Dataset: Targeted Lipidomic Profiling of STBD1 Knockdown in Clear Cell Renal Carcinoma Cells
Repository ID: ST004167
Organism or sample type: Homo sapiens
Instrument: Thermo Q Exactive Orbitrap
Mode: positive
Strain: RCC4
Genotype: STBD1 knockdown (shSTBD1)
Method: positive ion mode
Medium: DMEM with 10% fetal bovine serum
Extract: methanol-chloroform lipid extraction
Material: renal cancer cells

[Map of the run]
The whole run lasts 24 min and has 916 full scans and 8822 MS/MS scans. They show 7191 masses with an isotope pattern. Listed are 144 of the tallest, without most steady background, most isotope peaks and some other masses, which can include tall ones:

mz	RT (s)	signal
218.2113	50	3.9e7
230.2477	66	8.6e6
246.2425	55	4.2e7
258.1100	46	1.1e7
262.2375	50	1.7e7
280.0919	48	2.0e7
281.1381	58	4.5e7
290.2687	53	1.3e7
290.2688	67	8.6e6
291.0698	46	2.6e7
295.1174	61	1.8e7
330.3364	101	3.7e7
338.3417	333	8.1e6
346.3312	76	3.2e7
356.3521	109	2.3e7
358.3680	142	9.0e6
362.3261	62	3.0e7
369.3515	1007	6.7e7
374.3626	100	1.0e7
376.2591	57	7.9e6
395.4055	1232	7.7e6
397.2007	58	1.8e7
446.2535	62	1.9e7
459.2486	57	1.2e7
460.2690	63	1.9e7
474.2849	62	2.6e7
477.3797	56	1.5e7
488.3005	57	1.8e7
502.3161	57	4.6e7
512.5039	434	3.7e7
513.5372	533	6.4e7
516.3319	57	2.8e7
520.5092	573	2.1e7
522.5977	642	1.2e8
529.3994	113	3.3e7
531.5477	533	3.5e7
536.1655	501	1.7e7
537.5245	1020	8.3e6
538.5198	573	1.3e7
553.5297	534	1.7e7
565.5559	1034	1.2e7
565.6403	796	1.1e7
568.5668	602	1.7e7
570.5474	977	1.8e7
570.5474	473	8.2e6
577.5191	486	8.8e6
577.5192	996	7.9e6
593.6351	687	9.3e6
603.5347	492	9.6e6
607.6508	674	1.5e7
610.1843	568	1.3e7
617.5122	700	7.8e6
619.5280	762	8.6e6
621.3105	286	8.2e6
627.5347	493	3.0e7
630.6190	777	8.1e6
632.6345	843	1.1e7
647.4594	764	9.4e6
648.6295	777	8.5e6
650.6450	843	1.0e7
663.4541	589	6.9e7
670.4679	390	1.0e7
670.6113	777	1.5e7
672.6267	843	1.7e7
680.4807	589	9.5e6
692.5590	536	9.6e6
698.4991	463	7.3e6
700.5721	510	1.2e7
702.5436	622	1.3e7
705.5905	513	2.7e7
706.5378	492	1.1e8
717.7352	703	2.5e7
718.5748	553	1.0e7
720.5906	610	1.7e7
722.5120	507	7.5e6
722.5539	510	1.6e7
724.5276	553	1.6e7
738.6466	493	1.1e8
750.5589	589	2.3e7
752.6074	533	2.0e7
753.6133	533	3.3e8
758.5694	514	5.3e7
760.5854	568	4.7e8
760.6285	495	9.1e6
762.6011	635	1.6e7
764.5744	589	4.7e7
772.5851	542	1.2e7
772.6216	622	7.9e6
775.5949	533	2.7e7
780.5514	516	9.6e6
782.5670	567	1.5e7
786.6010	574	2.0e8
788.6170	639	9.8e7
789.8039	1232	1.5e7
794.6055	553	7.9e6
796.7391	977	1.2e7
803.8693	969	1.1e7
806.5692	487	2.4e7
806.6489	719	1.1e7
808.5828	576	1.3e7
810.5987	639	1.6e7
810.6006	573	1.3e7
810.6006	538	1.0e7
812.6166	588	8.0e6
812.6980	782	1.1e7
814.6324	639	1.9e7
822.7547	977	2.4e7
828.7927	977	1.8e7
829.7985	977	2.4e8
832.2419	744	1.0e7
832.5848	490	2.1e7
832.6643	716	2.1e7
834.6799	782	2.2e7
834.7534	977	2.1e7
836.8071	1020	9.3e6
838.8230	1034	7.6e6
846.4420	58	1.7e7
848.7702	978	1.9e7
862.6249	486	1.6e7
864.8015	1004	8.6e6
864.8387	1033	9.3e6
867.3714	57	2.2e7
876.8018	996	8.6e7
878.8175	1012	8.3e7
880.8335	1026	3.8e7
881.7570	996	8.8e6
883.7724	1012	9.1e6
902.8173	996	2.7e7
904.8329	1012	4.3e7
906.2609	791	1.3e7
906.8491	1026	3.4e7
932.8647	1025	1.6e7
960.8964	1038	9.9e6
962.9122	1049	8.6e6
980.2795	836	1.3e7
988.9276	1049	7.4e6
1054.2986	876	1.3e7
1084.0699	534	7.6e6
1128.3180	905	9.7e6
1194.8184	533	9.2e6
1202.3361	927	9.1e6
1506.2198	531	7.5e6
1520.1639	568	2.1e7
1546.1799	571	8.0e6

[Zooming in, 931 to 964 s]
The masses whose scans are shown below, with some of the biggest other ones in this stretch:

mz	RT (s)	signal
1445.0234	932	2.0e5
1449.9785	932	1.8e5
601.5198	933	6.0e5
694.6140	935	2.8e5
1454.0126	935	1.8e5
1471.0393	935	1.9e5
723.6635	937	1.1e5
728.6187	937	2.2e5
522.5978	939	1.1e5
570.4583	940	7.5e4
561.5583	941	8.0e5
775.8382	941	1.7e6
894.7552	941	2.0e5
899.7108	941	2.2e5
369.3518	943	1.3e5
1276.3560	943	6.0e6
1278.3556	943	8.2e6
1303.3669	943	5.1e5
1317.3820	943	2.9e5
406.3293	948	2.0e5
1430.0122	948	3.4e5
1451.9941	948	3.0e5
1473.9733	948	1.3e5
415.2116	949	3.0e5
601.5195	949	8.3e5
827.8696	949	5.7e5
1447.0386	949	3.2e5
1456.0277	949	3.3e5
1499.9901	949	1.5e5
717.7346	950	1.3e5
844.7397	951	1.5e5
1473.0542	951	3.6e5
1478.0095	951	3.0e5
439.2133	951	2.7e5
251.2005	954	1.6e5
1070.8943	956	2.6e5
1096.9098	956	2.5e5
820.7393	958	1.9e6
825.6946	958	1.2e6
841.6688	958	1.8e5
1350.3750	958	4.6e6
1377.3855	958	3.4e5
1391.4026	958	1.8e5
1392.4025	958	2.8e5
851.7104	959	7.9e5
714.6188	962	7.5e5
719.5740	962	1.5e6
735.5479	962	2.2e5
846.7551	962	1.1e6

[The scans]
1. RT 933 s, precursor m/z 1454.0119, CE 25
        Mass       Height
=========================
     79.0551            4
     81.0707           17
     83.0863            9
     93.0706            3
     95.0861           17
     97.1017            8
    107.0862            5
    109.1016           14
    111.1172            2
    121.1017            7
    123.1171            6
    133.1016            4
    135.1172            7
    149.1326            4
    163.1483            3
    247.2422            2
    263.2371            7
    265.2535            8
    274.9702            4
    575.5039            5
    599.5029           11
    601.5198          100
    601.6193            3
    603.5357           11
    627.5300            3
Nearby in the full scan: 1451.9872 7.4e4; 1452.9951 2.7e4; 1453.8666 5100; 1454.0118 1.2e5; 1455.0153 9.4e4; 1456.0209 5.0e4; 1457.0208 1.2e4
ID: Ion formula C81H147O17P2+; adduct and structure open. Some main peaks are unassigned, so the spectrum may be mixed.

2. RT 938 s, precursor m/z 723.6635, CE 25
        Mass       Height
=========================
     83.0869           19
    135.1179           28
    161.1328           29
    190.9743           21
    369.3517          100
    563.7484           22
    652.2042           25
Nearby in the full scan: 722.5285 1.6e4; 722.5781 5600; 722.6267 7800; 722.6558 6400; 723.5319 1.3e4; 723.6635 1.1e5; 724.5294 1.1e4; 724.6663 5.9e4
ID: By mass alone: 161.1328 C12H17+, 135.1179 C10H15+.

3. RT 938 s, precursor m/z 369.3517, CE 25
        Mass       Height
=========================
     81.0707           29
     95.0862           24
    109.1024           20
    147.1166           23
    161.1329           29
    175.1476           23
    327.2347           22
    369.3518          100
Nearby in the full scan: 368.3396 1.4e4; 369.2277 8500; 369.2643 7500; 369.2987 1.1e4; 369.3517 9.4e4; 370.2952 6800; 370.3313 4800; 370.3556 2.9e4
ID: Ion formula C27H45+; adduct and structure open. (p = 1.00). Likely class: Steroids and steroid derivatives.
Peak assignments:
m/z 369.3518 precursor
m/z 161.1329 C12H17+
m/z 109.1024 C8H13+
m/z 95.0862 C7H11+
m/z 81.0707 C6H9+
Structure candidates, most likely first:
Cholestan-3-One, CC(C)CCCC(C)C1CCC2C3CCC4CC(=O)CCC4(C)C3CCC12C as [M+H-H2O]+, p=0.14
5-beta-cholestan-3-beta,6-beta-diol, CC(C)CCCC(C)C1CCC2C3CC(O)C4CC(O)CCC4(C)C3CCC12C as [M+H-2H2O]+, p=0.05
CC(C)CCCC(C)C1CCC2C3CCC4CC(O)CC(O)C4(C)C3CCC12C as [M+H-2H2O]+, p=0.05
5alpha-Hydroxycholesterol, CC(C)CCCC(C)C1CCC2C3CCC4(O)CC(O)CCC4(C)C3CCC12C as [M+H-2H2O]+, p=0.03
5beta-cholestane-3alpha,7alpha-diol, CC(C)CCCC(C)C1CCC2C3C(O)CC4CC(O)CCC4(C)C3CCC12C as [M+H-2H2O]+, p=0.03
not listed, p=0.70

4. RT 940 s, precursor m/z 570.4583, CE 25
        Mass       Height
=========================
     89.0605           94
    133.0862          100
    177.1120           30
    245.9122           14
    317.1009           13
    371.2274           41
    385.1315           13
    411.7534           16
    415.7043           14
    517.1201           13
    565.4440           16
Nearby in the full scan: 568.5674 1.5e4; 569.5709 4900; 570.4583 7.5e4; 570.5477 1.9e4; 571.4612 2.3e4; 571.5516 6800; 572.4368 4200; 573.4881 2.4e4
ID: C29H64NO9+; most likely C29H60O9 as [M+NH4]+. No structure assigned. (p = 0.92). Likely class: Organooxygen compounds. A better scan would help confirm this.
Peak assignments:
m/z 133.0862 C6H13O3+
m/z 89.0605 C4H9O2+

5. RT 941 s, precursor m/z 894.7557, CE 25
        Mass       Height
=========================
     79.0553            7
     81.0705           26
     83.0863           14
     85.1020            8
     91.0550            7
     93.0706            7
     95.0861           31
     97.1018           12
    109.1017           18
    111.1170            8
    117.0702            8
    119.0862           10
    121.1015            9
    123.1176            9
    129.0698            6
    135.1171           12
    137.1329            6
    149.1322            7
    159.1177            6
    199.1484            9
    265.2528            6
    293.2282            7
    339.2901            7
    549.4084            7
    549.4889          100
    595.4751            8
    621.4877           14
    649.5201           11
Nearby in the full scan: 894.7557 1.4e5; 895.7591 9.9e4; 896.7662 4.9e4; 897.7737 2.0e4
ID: Level 3: TG 54:7 | C57H96O6 | [M+NH4]+. Sum composition; the individual chains are not resolved.
Peak assignments:
m/z 649.5201 C43H69O4+
m/z 595.4751 C39H63O4+
m/z 549.4889 C35H65O4+
m/z 339.2901 C21H39O3+
m/z 293.2282 C22H29+
m/z 199.1484 C15H19+
m/z 159.1177 C12H15+
m/z 137.1329 C10H17+
m/z 135.1171 C10H15+
m/z 129.0698 C10H9+
m/z 123.1176 C9H15+
m/z 121.1015 C9H13+
m/z 119.0862 C9H11+
m/z 117.0702 C9H9+
m/z 111.1170 C8H15+
m/z 109.1017 C8H13+
m/z 97.1018 C7H13+
m/z 95.0861 C7H11+
m/z 93.0706 C7H9+
m/z 91.0550 C7H7+
m/z 85.1020 C6H13+
m/z 83.0863 C6H11+
m/z 81.0705 C6H9+
m/z 79.0553 C6H7+

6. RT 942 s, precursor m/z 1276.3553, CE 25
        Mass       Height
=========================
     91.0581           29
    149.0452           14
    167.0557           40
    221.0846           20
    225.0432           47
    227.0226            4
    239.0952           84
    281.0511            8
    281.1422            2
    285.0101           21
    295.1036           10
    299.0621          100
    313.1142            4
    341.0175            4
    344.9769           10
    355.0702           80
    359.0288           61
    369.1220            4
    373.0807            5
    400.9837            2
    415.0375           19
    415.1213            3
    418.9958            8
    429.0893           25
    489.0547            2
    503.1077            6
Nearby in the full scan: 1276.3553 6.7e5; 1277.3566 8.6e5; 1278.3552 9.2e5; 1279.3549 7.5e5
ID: Likely siloxane background ion. (p = 0.95)

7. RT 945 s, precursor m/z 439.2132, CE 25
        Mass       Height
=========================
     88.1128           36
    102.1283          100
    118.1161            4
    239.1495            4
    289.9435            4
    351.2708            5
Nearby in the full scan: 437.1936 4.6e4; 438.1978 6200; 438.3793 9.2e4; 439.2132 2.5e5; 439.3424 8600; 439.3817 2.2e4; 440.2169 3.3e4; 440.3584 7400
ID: By mass alone: 102.1283 C6H16N+, 88.1128 C5H14N+.

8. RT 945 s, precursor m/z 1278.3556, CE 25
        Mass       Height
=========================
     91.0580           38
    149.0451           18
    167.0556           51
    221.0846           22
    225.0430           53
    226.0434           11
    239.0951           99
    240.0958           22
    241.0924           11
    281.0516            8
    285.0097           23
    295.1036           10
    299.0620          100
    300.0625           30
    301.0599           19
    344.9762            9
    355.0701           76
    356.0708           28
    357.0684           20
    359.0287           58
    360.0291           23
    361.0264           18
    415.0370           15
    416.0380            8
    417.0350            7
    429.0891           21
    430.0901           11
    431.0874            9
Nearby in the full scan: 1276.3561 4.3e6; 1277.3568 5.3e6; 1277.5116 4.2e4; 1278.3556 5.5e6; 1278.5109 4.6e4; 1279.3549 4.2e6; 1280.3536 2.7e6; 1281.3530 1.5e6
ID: Likely siloxane background ion. (p = 0.95)

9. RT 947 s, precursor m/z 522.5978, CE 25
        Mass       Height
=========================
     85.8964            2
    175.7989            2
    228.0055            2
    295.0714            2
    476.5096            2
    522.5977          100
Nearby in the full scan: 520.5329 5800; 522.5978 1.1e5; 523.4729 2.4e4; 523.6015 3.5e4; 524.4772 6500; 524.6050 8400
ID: Best ion formula, uncertain: C36H76N+.

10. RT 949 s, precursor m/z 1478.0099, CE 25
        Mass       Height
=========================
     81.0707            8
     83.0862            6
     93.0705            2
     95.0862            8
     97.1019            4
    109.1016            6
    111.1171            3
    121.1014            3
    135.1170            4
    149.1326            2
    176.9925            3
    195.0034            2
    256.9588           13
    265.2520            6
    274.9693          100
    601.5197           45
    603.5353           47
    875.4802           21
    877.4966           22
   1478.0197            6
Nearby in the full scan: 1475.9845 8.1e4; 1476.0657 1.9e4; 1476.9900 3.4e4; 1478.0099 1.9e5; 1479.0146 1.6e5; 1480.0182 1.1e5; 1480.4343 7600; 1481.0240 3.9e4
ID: Tentatively the lipid CL 72:5 (C81H148O17P2, [M+Na]+). Some main peaks are unassigned, so the spectrum may be mixed.

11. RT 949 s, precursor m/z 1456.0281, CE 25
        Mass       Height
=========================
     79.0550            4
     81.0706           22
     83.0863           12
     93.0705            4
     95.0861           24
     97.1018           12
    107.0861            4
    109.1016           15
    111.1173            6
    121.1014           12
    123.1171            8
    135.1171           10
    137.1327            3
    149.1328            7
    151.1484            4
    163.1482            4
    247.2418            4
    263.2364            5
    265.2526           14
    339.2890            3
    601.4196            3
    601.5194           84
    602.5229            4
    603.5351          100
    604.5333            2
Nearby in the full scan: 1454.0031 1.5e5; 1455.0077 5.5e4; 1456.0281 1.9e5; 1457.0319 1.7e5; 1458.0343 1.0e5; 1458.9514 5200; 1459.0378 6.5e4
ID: Appears at about the same time as scan 10, and together they fit one molecule, C81H148O17P2, as [M+Na]+ there and [M+H]+ here. So this ion is probably C81H149O17P2+.

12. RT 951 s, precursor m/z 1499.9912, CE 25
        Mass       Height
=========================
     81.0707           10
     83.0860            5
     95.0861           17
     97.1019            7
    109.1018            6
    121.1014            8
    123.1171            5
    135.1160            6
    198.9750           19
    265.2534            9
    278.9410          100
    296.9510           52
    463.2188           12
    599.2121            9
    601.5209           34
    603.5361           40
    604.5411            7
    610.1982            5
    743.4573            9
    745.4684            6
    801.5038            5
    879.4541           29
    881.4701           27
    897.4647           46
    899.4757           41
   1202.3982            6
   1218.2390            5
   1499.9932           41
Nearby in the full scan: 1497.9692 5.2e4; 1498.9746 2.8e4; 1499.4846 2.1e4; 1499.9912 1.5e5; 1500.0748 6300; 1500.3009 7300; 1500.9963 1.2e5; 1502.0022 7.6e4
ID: Comes out with scan 10, and together they fit one molecule, C81H148O17P2, as [M+Na]+ there and [M+2Na-H]+ here. Going by this scan only: By mass alone: 123.1171 C9H15+, 121.1014 C9H13+, 109.1018 C8H13+, 97.1019 C7H13+, 95.0861 C7H11+, 83.0860 C6H11+, 81.0707 C6H9+.

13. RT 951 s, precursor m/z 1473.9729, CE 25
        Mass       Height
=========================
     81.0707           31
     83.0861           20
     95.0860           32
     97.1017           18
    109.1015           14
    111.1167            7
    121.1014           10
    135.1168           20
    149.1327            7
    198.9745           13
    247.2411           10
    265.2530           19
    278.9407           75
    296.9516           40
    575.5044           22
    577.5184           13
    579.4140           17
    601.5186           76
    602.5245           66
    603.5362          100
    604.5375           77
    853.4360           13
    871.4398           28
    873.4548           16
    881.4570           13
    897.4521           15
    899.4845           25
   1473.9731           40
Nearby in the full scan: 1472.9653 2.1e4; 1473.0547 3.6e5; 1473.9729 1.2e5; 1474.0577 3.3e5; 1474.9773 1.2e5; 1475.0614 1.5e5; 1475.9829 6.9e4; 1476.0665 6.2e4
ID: By mass alone: 149.1327 C11H17+, 121.1014 C9H13+, 109.1015 C8H13+, 97.1017 C7H13+, 95.0860 C7H11+, 83.0861 C6H11+, 81.0707 C6H9+. The spectrum may be mixed.

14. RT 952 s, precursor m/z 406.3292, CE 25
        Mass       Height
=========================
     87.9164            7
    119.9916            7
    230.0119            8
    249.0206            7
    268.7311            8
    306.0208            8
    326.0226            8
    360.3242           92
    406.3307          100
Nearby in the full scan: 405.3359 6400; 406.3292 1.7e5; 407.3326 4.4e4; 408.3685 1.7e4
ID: Best ion formula, uncertain: C23H45NNaO3+. (p = 0.62).
Peak assignments:
m/z 406.3307 precursor
m/z 360.3242 C22H43NNaO+ (loss of CH2O2)
Structure candidates for C23H45NO3 [M+Na]+, most likely first:
Serinolamide A, CCCCCCCCCCCCCC=CCCC(=O)N(C)C(CO)COC, p=0.18
not listed, p=0.82

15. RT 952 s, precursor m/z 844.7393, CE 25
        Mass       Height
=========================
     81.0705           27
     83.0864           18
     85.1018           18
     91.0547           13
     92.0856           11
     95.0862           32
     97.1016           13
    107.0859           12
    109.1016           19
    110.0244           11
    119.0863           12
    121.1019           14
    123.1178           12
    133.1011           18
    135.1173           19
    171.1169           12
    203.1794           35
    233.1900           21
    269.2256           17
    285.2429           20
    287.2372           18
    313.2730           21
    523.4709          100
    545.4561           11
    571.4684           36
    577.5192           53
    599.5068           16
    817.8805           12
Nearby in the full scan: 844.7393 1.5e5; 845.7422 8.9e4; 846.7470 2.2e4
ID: Ion formula C53H98NO6+; adduct and structure open.

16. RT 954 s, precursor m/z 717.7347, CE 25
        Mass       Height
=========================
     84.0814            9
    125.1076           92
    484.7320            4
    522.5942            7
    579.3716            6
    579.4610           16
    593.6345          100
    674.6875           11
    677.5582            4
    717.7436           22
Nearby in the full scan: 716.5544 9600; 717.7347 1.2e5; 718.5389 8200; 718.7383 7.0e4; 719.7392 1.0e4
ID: By mass alone: 125.1076 C7H13N2+, 84.0814 C5H10N+.

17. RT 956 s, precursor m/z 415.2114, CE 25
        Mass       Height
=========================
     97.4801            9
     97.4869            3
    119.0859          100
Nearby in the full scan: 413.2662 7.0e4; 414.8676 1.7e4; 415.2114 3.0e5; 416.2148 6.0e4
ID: Ion formula C24H31O6+; adduct and structure open. A better scan would help confirm this. (p = 0.91).
Peak assignments:
m/z 119.0859 C9H11+
Structure candidates, most likely first:
Dimethyldibenzylidene sorbitol, Cc1ccc(C2OC3COC(c4ccc(C)c(C)c4)OC3C(C(O)CO)O2)cc1C as [M+H]+, p=0.20
CCc1ccc(C2OC3COC(c4ccc(CC)cc4)OC3C(C(O)CO)O2)cc1 as [M+H]+, p=0.05
Schizandrin, COc1cc2c(c(OC)c1OC)-c1c(cc(OC)c(OC)c1OC)CC(C)(O)C(C)C2 as [M+H-H2O]+, p=0.04
not listed, p=0.71

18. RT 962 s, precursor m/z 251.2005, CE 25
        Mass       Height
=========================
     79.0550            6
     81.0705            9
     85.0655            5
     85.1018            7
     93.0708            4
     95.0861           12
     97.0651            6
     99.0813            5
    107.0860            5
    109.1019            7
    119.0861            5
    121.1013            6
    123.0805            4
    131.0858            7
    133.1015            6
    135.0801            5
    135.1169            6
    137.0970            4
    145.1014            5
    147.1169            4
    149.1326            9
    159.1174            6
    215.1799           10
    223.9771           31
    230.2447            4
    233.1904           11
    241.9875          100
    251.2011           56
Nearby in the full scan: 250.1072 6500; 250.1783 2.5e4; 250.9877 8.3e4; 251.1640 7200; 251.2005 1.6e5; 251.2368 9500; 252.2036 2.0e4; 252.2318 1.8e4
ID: Ion formula C16H27O2+; adduct and structure open.

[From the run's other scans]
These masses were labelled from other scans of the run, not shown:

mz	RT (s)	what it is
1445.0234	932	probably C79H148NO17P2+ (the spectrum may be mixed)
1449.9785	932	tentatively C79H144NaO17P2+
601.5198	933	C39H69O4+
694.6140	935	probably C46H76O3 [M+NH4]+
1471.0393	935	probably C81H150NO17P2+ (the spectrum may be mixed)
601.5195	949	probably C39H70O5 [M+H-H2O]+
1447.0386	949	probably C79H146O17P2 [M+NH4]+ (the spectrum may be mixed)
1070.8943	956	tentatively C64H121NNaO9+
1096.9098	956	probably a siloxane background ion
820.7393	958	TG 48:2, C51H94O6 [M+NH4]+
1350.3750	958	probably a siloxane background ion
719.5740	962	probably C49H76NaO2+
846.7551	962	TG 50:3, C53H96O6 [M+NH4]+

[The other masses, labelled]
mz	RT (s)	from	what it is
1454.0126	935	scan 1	probably C81H147O17P2+ (the spectrum may be mixed)
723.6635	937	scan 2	no label
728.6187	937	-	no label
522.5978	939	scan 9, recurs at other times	tentatively C36H76N+ (perhaps background, or a peak's tail)
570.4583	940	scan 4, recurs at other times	probably C29H60O9 [M+NH4]+ (perhaps background, or a peak's tail)
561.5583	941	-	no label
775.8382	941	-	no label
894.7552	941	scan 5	TG 54:7, C57H96O6 [M+NH4]+
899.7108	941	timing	probably [M+Na]+ of the molecule that gives 894.7552 (TG 54:7)
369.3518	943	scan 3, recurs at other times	C27H45+ (perhaps background, or a peak's tail)
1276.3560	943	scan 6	probably a siloxane background ion
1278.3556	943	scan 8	probably a siloxane background ion
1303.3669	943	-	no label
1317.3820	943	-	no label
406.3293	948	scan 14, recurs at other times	tentatively C23H45NNaO3+ (perhaps background, or a peak's tail)
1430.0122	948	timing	probably [M+H]+ of the molecule that gives 1447.0386 (C79H146O17P2)
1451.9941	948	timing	probably [M+Na]+ of the molecule that gives 1447.0386 (C79H146O17P2)
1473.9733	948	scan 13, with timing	probably [M+2Na-H]+ of the molecule that gives 1447.0386 (C79H146O17P2)
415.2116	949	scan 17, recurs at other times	probably C24H31O6+ (perhaps background, or a peak's tail)
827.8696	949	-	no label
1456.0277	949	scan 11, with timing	probably [M+H]+ of the molecule that gives 1478.0095 (tentatively CL 72:5)
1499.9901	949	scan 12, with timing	probably [M+2Na-H]+ of the molecule that gives 1478.0095 (tentatively CL 72:5)
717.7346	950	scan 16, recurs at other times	no label (perhaps background, or a peak's tail)
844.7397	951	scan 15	probably C53H98NO6+
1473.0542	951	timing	probably [M+NH4]+ of the molecule that gives 1478.0095 (tentatively CL 72:5)
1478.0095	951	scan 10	tentatively CL 72:5, C81H148O17P2 [M+Na]+ (the spectrum may be mixed)
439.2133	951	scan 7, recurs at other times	no label (perhaps background, or a peak's tail)
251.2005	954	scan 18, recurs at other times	probably C16H27O2+ (perhaps background, or a peak's tail)
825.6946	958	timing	probably [M+Na]+ of the molecule that gives 820.7393 (TG 48:2)
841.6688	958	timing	probably [M+K]+ of the molecule that gives 820.7393 (TG 48:2)
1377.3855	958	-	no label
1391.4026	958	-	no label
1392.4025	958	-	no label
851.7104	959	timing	probably [M+Na]+ of the molecule that gives 846.7551 (TG 50:3)
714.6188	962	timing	probably [M+NH4]+ of the molecule that gives 719.5740 (C49H76O2)
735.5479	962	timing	probably [M+K]+ of the molecule that gives 719.5740 (C49H76O2)

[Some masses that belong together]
- At 941 s, 2 masses probably come from one molecule, TG 54:7 (C57H96O6): 894.7552 [M+NH4]+ and 899.7108 [M+Na]+.
- At 949 s, 4 masses probably come from one molecule, C79H146O17P2: 1447.0386 [M+NH4]+, 1430.0122 [M+H]+, 1451.9941 [M+Na]+ and 1473.9733 [M+2Na-H]+.
- At 951 s, 4 masses probably come from one molecule, tentatively CL 72:5 (C81H148O17P2): 1478.0095 [M+Na]+, 1456.0277 [M+H]+, 1473.0542 [M+NH4]+ and 1499.9901 [M+2Na-H]+.
- At 958 s, 3 masses probably come from one molecule, TG 48:2 (C51H94O6): 820.7393 [M+NH4]+, 825.6946 [M+Na]+ and 841.6688 [M+K]+.
- At 962 s, 2 masses probably come from one molecule, TG 50:3 (C53H96O6): 846.7551 [M+NH4]+ and 851.7104 [M+Na]+.
- At 962 s, 3 masses probably come from one molecule, C49H76O2: 719.5740 [M+Na]+, 714.6188 [M+NH4]+ and 735.5479 [M+K]+.